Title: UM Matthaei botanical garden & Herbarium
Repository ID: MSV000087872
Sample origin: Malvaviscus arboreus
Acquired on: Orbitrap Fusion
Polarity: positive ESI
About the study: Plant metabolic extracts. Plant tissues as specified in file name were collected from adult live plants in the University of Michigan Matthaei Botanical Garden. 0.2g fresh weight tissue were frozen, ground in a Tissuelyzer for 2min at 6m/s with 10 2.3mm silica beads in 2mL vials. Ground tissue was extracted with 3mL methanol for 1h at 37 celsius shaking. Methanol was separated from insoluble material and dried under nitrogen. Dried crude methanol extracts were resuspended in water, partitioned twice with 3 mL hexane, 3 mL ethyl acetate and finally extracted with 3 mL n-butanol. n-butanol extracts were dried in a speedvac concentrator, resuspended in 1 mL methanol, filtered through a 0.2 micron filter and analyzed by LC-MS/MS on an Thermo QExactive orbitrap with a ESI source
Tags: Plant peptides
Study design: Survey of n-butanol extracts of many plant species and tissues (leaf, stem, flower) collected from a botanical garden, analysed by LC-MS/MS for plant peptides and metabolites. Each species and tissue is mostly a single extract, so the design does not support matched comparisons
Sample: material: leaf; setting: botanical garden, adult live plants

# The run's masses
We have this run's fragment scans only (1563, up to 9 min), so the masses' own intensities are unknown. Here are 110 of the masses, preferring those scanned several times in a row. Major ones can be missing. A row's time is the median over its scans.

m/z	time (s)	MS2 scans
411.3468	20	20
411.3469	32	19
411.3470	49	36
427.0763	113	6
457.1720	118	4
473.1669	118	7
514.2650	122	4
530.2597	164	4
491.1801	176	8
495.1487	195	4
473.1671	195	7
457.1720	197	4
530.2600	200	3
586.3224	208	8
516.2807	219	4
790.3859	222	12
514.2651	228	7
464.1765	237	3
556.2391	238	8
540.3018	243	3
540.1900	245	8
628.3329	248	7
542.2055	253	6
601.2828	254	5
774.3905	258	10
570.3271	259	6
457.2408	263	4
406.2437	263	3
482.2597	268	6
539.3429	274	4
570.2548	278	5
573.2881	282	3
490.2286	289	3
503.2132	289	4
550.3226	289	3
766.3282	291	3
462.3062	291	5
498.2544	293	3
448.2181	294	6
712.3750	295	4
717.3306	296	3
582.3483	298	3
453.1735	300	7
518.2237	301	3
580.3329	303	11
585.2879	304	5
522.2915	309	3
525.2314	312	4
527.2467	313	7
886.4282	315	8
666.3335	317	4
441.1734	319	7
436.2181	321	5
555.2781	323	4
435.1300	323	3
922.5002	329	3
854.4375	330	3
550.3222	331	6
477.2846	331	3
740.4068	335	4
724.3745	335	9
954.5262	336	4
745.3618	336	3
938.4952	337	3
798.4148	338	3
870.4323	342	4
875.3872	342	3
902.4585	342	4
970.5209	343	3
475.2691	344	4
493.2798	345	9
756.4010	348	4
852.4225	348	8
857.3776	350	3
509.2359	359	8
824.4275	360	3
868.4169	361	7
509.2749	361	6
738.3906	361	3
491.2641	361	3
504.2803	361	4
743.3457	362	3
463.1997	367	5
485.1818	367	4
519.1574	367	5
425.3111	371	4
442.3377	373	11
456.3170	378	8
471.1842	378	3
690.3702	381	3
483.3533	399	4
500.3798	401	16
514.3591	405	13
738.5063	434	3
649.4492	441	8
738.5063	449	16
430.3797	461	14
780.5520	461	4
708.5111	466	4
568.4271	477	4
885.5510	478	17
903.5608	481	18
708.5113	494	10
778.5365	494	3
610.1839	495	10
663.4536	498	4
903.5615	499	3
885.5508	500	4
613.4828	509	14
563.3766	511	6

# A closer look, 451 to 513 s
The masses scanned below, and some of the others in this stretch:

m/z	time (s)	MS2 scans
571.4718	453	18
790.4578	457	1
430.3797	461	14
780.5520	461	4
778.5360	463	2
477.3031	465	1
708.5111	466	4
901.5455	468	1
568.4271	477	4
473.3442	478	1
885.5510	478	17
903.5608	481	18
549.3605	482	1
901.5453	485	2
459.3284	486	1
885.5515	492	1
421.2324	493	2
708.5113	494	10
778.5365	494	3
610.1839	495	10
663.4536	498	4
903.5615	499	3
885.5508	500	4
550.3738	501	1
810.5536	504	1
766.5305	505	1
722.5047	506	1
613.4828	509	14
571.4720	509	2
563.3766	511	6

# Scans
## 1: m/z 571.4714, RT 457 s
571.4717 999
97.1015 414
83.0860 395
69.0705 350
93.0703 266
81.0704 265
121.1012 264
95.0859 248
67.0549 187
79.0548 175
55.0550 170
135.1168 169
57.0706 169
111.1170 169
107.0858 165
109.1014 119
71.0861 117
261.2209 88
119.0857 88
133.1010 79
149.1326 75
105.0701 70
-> Best ion formula, uncertain: C37H63O4+.
Assigned peaks: 571.4717: C37H63O4+ precursor | 261.2209: C18H29O+ | 149.1326: C11H17+ | 135.1168: C10H15+ | 133.1010: C10H13+ | 121.1012: C9H13+ | 119.0857: C9H11+ | 111.1170: C8H15+ | 109.1014: C8H13+ | 107.0858: C8H11+ | 105.0701: C8H9+ | 97.1015: C7H13+ | 95.0859: C7H11+ | 93.0703: C7H9+ | 83.0860: C6H11+ | 81.0704: C6H9+ | 79.0548: C6H7+ | 71.0861: C5H11+ | 69.0705: C5H9+ | 67.0549: C5H7+ | 57.0706: C4H9+ | 55.0550: C4H7+

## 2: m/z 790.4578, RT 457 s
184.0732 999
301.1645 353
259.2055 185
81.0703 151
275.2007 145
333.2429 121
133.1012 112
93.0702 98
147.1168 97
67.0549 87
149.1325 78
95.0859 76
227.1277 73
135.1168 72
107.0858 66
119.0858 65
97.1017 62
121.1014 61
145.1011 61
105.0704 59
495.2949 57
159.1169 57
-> By mass alone: 159.1169 C12H15+, 149.1325 C11H17+, 147.1168 C11H15+, 145.1011 C11H13+, 135.1168 C10H15+, 133.1012 C10H13+, 121.1014 C9H13+, 119.0858 C9H11+, 107.0858 C8H11+, 105.0704 C8H9+, 97.1017 C7H13+, 95.0859 C7H11+, 93.0702 C7H9+, 81.0703 C6H9+, 67.0549 C5H7+.

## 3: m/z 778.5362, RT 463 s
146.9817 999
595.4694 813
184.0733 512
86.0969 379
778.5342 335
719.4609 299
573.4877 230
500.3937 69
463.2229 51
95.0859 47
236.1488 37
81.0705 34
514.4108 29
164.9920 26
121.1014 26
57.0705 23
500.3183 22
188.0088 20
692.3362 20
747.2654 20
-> Ion C42H78NNaO8P+, likely [M+Na]+ of C42H78NO8P; structure open. Confidence 0.96. Likely class: Glycerophospholipids.
Assigned peaks: 778.5342: C42H78NNaO8P+ precursor | 719.4609: C39H69NaO8P+ (loss of C3H9N) | 463.2229: C23H37NaO6P+ | 146.9817: C2H5NaO4P+ | 95.0859: C7H11+ | 86.0969: C5H12N+

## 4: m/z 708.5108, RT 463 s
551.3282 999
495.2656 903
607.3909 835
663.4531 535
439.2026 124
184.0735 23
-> Formula candidates: C46H66N3O3+ 0.10. Neutral losses: C2H7N to 663.4531.

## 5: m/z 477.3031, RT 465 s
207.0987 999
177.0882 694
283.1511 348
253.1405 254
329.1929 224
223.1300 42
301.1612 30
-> Unknown.

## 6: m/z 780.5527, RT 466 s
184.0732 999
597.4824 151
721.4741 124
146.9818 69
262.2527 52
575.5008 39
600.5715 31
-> Best ion formula, uncertain: C42H80NNaO8P+. Confidence 0.62. Likely class: Glycerophospholipids.
Assigned peaks: 262.2527: C18H32N+ | 146.9818: C2H5NaO4P+

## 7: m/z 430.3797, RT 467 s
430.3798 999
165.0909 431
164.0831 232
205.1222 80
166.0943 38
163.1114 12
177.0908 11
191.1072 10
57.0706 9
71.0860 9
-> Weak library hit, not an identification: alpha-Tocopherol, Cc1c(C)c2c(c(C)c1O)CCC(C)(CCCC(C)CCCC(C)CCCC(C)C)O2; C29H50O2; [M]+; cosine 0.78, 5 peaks.

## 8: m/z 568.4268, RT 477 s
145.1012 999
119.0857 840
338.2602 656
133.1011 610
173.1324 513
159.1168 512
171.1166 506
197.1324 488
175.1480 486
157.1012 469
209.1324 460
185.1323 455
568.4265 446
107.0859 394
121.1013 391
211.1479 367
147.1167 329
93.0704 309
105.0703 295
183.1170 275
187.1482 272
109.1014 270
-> Formula candidates: C38H54N3O+ 0.11. By mass alone: 173.1324 C13H17+, 171.1166 C13H15+, 159.1168 C12H15+, 157.1012 C12H13+, 147.1167 C11H15+, 145.1012 C11H13+, 133.1011 C10H13+, 121.1013 C9H13+, 119.0857 C9H11+, 109.1014 C8H13+, 107.0859 C8H11+, 105.0703 C8H9+, 93.0704 C7H9+.

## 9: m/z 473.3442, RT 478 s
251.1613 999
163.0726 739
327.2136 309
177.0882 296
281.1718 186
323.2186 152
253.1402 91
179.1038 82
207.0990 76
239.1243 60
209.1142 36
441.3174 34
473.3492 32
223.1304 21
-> Ion C24H50NaO7+, likely [M+Na]+ of C24H50O7; structure open. Another ion of the same compound would help confirm this. Confidence 0.78.
Assigned peaks: 473.3492: C24H50NaO7+ precursor | 327.2136: C16H32NaO5+ (loss of C8H18O2)

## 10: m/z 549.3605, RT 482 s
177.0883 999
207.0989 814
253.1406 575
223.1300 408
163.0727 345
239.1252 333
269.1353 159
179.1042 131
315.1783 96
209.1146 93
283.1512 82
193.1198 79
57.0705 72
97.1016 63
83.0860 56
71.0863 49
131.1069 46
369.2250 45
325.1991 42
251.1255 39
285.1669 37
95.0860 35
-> Formula candidates: C26H54NaO10+ 0.12. By mass alone: 97.1016 C7H13+, 83.0860 C6H11+, 57.0705 C4H9+.

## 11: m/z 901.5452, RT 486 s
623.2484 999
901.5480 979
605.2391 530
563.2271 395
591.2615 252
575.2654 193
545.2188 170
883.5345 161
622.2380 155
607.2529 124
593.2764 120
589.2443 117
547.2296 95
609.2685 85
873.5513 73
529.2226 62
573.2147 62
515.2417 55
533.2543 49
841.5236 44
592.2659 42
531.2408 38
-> Best ion formula, uncertain: C55H73N4O7+. Confidence 0.64.
Assigned peaks: 901.5480: C55H73N4O7+ precursor | 883.5345: C55H71N4O6+ (loss of H2O) | 873.5513: C54H73N4O6+ (loss of CO) | 841.5236: C53H69N4O5+ (loss of C2H4O2) | 623.2484: C35H35N4O7+ | 609.2685: C35H37N4O6+ | 607.2529: C35H35N4O6+ | 605.2391: C35H33N4O6+ | 593.2764: C35H37N4O5+ | 591.2615: C35H35N4O5+ | 589.2443: C35H33N4O5+ | 575.2654: C35H35N4O4+ | 573.2147: C34H29N4O5+ | 563.2271: C33H31N4O5+ | 545.2188: C33H29N4O4+ | 515.2417: C32H35O6+
Candidates for C55H72N4O7 [M+H]+, with the chance of each: C=CC1=C(C)C2=NC1=CC1=NC(=C(CC)C1=CO)C=c1[nH]c3c(c1C)C(=O)C(O)(C(=O)OC)C=3C1=NC(=C2)C(C)C1CCC(=O)OCC=C(C)CCCC(C)CCCC(C)CCCC(C)C 50% | none of these 50%

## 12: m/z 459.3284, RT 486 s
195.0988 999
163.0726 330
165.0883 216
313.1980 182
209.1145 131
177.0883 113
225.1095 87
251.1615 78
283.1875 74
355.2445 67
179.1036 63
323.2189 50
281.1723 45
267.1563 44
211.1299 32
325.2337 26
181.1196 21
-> Unknown.

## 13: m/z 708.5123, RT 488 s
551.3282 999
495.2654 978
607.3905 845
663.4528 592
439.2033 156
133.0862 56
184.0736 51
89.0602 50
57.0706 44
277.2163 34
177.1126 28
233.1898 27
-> Neutral losses: C2H7N to 663.4528. By mass alone: 133.0862 C6H13O3+, 89.0602 C4H9O2+.

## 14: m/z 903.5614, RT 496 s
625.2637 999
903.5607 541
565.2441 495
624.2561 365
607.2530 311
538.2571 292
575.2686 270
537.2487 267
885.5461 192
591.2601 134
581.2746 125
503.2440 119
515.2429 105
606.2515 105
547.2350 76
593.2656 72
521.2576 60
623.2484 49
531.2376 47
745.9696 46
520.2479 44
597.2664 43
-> [M+H]+ of C55H74N4O7; a weak lead is C=Cc1c(C)c2cc3nc(c4c5nc(cc6[nH]c(cc1[nH]2)c(C)c6CC)C(C)=C5C(=O)OC4(O)C(=O)OC)C(CCC(=O)OCC=C(C)CCCC(C)CCCC(C)CCCC(C)C)C3C or something close to it. Confidence 0.60.
Assigned peaks: 903.5607: C55H75N4O7+ precursor | 625.2637: C35H37N4O7+ | 624.2561: C35H36N4O7+• | 623.2484: C35H35N4O7+ | 607.2530: C35H35N4O6+ | 606.2515: C37H36NO7+ | 593.2656: C36H37N2O6+ | 591.2601: C35H35N4O5+ | 581.2746: C34H37N4O5+ | 575.2686: C35H35N4O4+ | 565.2441: C33H33N4O5+ | 547.2350: C33H31N4O4+ | 537.2487: C32H33N4O4+ | 521.2576: C32H33N4O3+ | 520.2479: C34H34NO4+

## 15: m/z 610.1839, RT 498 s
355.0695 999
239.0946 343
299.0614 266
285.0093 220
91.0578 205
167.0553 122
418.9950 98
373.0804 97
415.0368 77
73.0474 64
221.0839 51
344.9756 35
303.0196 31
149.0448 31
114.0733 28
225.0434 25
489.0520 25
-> Likely siloxane background ion. Confidence 0.95.

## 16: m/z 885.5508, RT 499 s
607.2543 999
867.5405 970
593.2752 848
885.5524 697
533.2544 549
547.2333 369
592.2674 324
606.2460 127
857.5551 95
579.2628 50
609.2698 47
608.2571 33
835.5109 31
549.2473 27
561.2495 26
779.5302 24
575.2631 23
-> Appears at about the same time as scan 14, and the two masses fit one molecule, C55H74N4O7, as [M+H]+ there and [M+H-H2O]+ here. Going by this scan only: [M+H]+ of C55H72N4O6; a weak lead is Pheophytin-b, C=Cc1c(C)c2cc3nc(c4c5[nH]c(cc6nc(cc1[nH]2)C(C=O)=C6CC)c(C)c5C(=O)C4C(=O)OC)C(CCC(=O)OCC=C(C)CCCC(C)CCCC(C)CCCC(C)C)C3C or something close to it. Confidence 0.59. Likely class: Tetrapyrroles and derivatives. This scan alone may not settle the call.
Assigned peaks: 885.5524: C55H73N4O6+ precursor | 867.5405: C55H71N4O5+ (loss of H2O) | 857.5551: C54H73N4O5+ (loss of CO) | 609.2698: C35H37N4O6+ | 607.2543: C35H35N4O6+ | 606.2460: C35H34N4O6+• | 593.2752: C35H37N4O5+ | 592.2674: C37H38NO6+ | 579.2628: C34H35N4O5+ | 547.2333: C33H31N4O4+ | 533.2544: C33H33N4O3+

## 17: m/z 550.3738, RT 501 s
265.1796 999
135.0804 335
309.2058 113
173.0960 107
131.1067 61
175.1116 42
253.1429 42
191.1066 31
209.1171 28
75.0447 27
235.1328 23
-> [M+NH4]+ of C31H48O7; best candidate, uncertain: CCCCOCCOCC(O)COc1ccc(C(C)(C)c2ccc(OCC(O)COCCCC)cc2)cc1. Confidence 0.65. Likely class: Benzene and substituted derivatives.
Assigned peaks: 309.2058: C18H29O4+ | 265.1796: C16H25O3+ | 253.1429: C14H21O4+ | 175.1116: C12H15O+ | 173.0960: C12H13O+ | 135.0804: C9H11O+ | 131.1067: C7H15O2+
Candidates for C31H48O7 [M+NH4]+, with the chance of each: CCCCOCCOCC(O)COc1ccc(C(C)(C)c2ccc(OCC(O)COCCCC)cc2)cc1 65% | CC(C)COCCOCC(O)COc1ccc(C(C)(C)c2ccc(OCC(O)COCC(C)C)cc2)cc1 (in silico) 3% | none of these 32%

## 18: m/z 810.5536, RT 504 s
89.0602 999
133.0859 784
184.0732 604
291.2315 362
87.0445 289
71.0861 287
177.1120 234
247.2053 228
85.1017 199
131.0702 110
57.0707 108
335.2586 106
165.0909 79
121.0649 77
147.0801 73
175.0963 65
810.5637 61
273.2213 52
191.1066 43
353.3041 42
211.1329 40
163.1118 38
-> By mass alone: 121.0649 C8H9O+, 89.0602 C4H9O2+, 87.0445 C4H7O2+, 85.1017 C6H13+, 71.0861 C5H11+, 57.0707 C4H9+.

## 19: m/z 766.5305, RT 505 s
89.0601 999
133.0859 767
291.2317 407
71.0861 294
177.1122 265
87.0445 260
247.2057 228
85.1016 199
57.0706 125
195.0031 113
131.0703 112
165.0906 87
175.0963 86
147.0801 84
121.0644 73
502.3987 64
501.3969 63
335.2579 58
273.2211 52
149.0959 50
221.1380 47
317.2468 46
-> [M+NH4]+ of C39H72O13; a weak lead is CCCCCCCCCc1ccc(OCCOCCOCCOCCOCCOCCOCCOCCOCCOCCOCCOCCO)cc1 or something close to it. Confidence 0.52.
Assigned peaks: 335.2579: C21H35O3+ | 317.2468: C21H33O2+ | 291.2317: C19H31O2+ | 273.2211: C19H29O+ | 247.2057: C17H27O+ | 221.1380: C10H21O5+ | 177.1122: C8H17O4+ | 175.0963: C8H15O4+ | 165.0906: C10H13O2+ | 149.0959: C10H13O+ | 147.0801: C10H11O+ | 133.0859: C6H13O3+ | 131.0703: C6H11O3+ | 121.0644: C8H9O+ | 89.0601: C4H9O2+ | 87.0445: C4H7O2+ | 85.1016: C6H13+ | 71.0861: C5H11+ | 57.0706: C4H9+
Candidates for C39H72O13 [M+NH4]+, with the chance of each: CCCCCCCCCc1ccc(OCCOCCOCCOCCOCCOCCOCCOCCOCCOCCOCCOCCO)cc1 33% | CCCCCCC(C)(C)c1ccc(OCCOCCOCCOCCOCCOCCOCCOCCOCCOCCOCCOCCO)cc1 4% | none of these 63%

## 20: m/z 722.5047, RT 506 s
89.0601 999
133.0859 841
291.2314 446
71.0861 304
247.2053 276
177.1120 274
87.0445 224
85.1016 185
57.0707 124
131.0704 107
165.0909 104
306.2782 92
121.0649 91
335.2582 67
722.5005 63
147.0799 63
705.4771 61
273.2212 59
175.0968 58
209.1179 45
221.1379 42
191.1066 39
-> [M+NH4]+ of C37H68O12; a weak lead is CCCCCCCCCc1ccc(OCCOCCOCCOCCOCCOCCOCCOCCOCCOCCOCCO)cc1 or something close to it. Confidence 0.52. Likely class: Phenol ethers.
Assigned peaks: 722.5005: C37H72NO12+ precursor | 705.4771: C37H69O12+ (loss of NH3) | 335.2582: C21H35O3+ | 306.2782: C20H36NO+ | 291.2314: C19H31O2+ | 273.2212: C19H29O+ | 247.2053: C17H27O+ | 221.1379: C10H21O5+ | 209.1179: C12H17O3+ | 177.1120: C8H17O4+ | 175.0968: C8H15O4+ | 165.0909: C10H13O2+ | 147.0799: C10H11O+ | 133.0859: C6H13O3+ | 131.0704: C6H11O3+ | 121.0649: C8H9O+ | 89.0601: C4H9O2+ | 87.0445: C4H7O2+ | 85.1016: C6H13+ | 71.0861: C5H11+ | 57.0707: C4H9+
Candidates for C37H68O12 [M+NH4]+, with the chance of each: CCCCCCCCCc1ccc(OCCOCCOCCOCCOCCOCCOCCOCCOCCOCCOCCO)cc1 37% | CCCCCCC(C)(C)c1ccc(OCCOCCOCCOCCOCCOCCOCCOCCOCCOCCOCCO)cc1 11% | CCC(C)CCC(CC)c1ccc(OCCOCCOCCOCCOCCOCCOCCOCCOCCOCCOCCO)cc1 6% | none of these 46%

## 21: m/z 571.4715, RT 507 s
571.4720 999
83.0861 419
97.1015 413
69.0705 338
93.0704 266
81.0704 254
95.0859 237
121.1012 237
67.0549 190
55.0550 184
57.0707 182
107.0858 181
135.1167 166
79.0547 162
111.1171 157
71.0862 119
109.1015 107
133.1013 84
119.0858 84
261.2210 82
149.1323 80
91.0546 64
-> Best ion formula, uncertain: C37H63O4+.
Assigned peaks: 571.4720: C37H63O4+ precursor | 261.2210: C18H29O+ | 149.1323: C11H17+ | 135.1167: C10H15+ | 133.1013: C10H13+ | 121.1012: C9H13+ | 119.0858: C9H11+ | 111.1171: C8H15+ | 109.1015: C8H13+ | 107.0858: C8H11+ | 97.1015: C7H13+ | 95.0859: C7H11+ | 93.0704: C7H9+ | 91.0546: C7H7+ | 83.0861: C6H11+ | 81.0704: C6H9+ | 79.0547: C6H7+ | 71.0862: C5H11+ | 69.0705: C5H9+ | 67.0549: C5H7+ | 57.0707: C4H9+ | 55.0550: C4H7+

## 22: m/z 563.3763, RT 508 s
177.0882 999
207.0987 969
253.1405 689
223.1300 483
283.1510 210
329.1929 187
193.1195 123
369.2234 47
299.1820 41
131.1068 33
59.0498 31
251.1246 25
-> Formula candidates: C27H56NaO10+ 0.51. Top candidate: [M+Na]+ of C27H56O10. Assuming C27H56NaO10+: assigned ions: 329.1929 C15H30NaO6+, 299.1820 C14H28NaO5+.

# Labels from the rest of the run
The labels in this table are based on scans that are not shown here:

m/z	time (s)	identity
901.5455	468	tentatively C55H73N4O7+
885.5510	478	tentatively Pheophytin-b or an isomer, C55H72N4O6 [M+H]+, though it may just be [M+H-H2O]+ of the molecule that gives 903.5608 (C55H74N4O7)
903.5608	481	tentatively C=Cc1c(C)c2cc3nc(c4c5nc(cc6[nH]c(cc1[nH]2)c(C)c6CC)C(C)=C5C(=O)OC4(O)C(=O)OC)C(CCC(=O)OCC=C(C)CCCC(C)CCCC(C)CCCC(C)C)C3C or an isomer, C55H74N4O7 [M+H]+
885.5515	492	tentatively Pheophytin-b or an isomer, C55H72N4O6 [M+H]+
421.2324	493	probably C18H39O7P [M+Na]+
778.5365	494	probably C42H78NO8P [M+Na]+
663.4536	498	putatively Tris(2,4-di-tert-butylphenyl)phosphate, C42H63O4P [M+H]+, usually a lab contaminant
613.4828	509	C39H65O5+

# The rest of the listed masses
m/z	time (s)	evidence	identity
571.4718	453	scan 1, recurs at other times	tentatively C37H63O4+ (perhaps background, or a peak's tail)
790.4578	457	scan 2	unassigned
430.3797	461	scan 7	unassigned
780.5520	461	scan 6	tentatively C42H80NNaO8P+
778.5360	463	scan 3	probably C42H78NO8P [M+Na]+
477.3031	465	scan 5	unassigned
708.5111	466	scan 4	unassigned
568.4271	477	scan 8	unassigned
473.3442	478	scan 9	probably C24H50O7 [M+Na]+
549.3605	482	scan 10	unassigned
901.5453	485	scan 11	tentatively C55H73N4O7+
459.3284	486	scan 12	unassigned
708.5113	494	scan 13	unassigned
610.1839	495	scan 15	probably a siloxane background ion
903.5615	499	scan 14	tentatively C=Cc1c(C)c2cc3nc(c4c5nc(cc6[nH]c(cc1[nH]2)c(C)c6CC)C(C)=C5C(=O)OC4(O)C(=O)OC)C(CCC(=O)OCC=C(C)CCCC(C)CCCC(C)CCCC(C)C)C3C or an isomer, C55H74N4O7 [M+H]+
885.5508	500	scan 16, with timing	tentatively Pheophytin-b or an isomer, C55H72N4O6 [M+H]+, though it may just be [M+H-H2O]+ of the molecule that gives 903.5615 (C55H74N4O7)
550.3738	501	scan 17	tentatively CCCCOCCOCC(O)COc1ccc(C(C)(C)c2ccc(OCC(O)COCCCC)cc2)cc1, C31H48O7 [M+NH4]+, usually a lab contaminant
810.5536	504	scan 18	unassigned
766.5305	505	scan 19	tentatively CCCCCCCCCc1ccc(OCCOCCOCCOCCOCCOCCOCCOCCOCCOCCOCCOCCO)cc1 or an isomer, C39H72O13 [M+NH4]+, usually a lab contaminant
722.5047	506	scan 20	tentatively CCCCCCCCCc1ccc(OCCOCCOCCOCCOCCOCCOCCOCCOCCOCCOCCO)cc1 or an isomer, C37H68O12 [M+NH4]+, usually a lab contaminant
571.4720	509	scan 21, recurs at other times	tentatively C37H63O4+ (perhaps background, or a peak's tail)
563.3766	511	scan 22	unassigned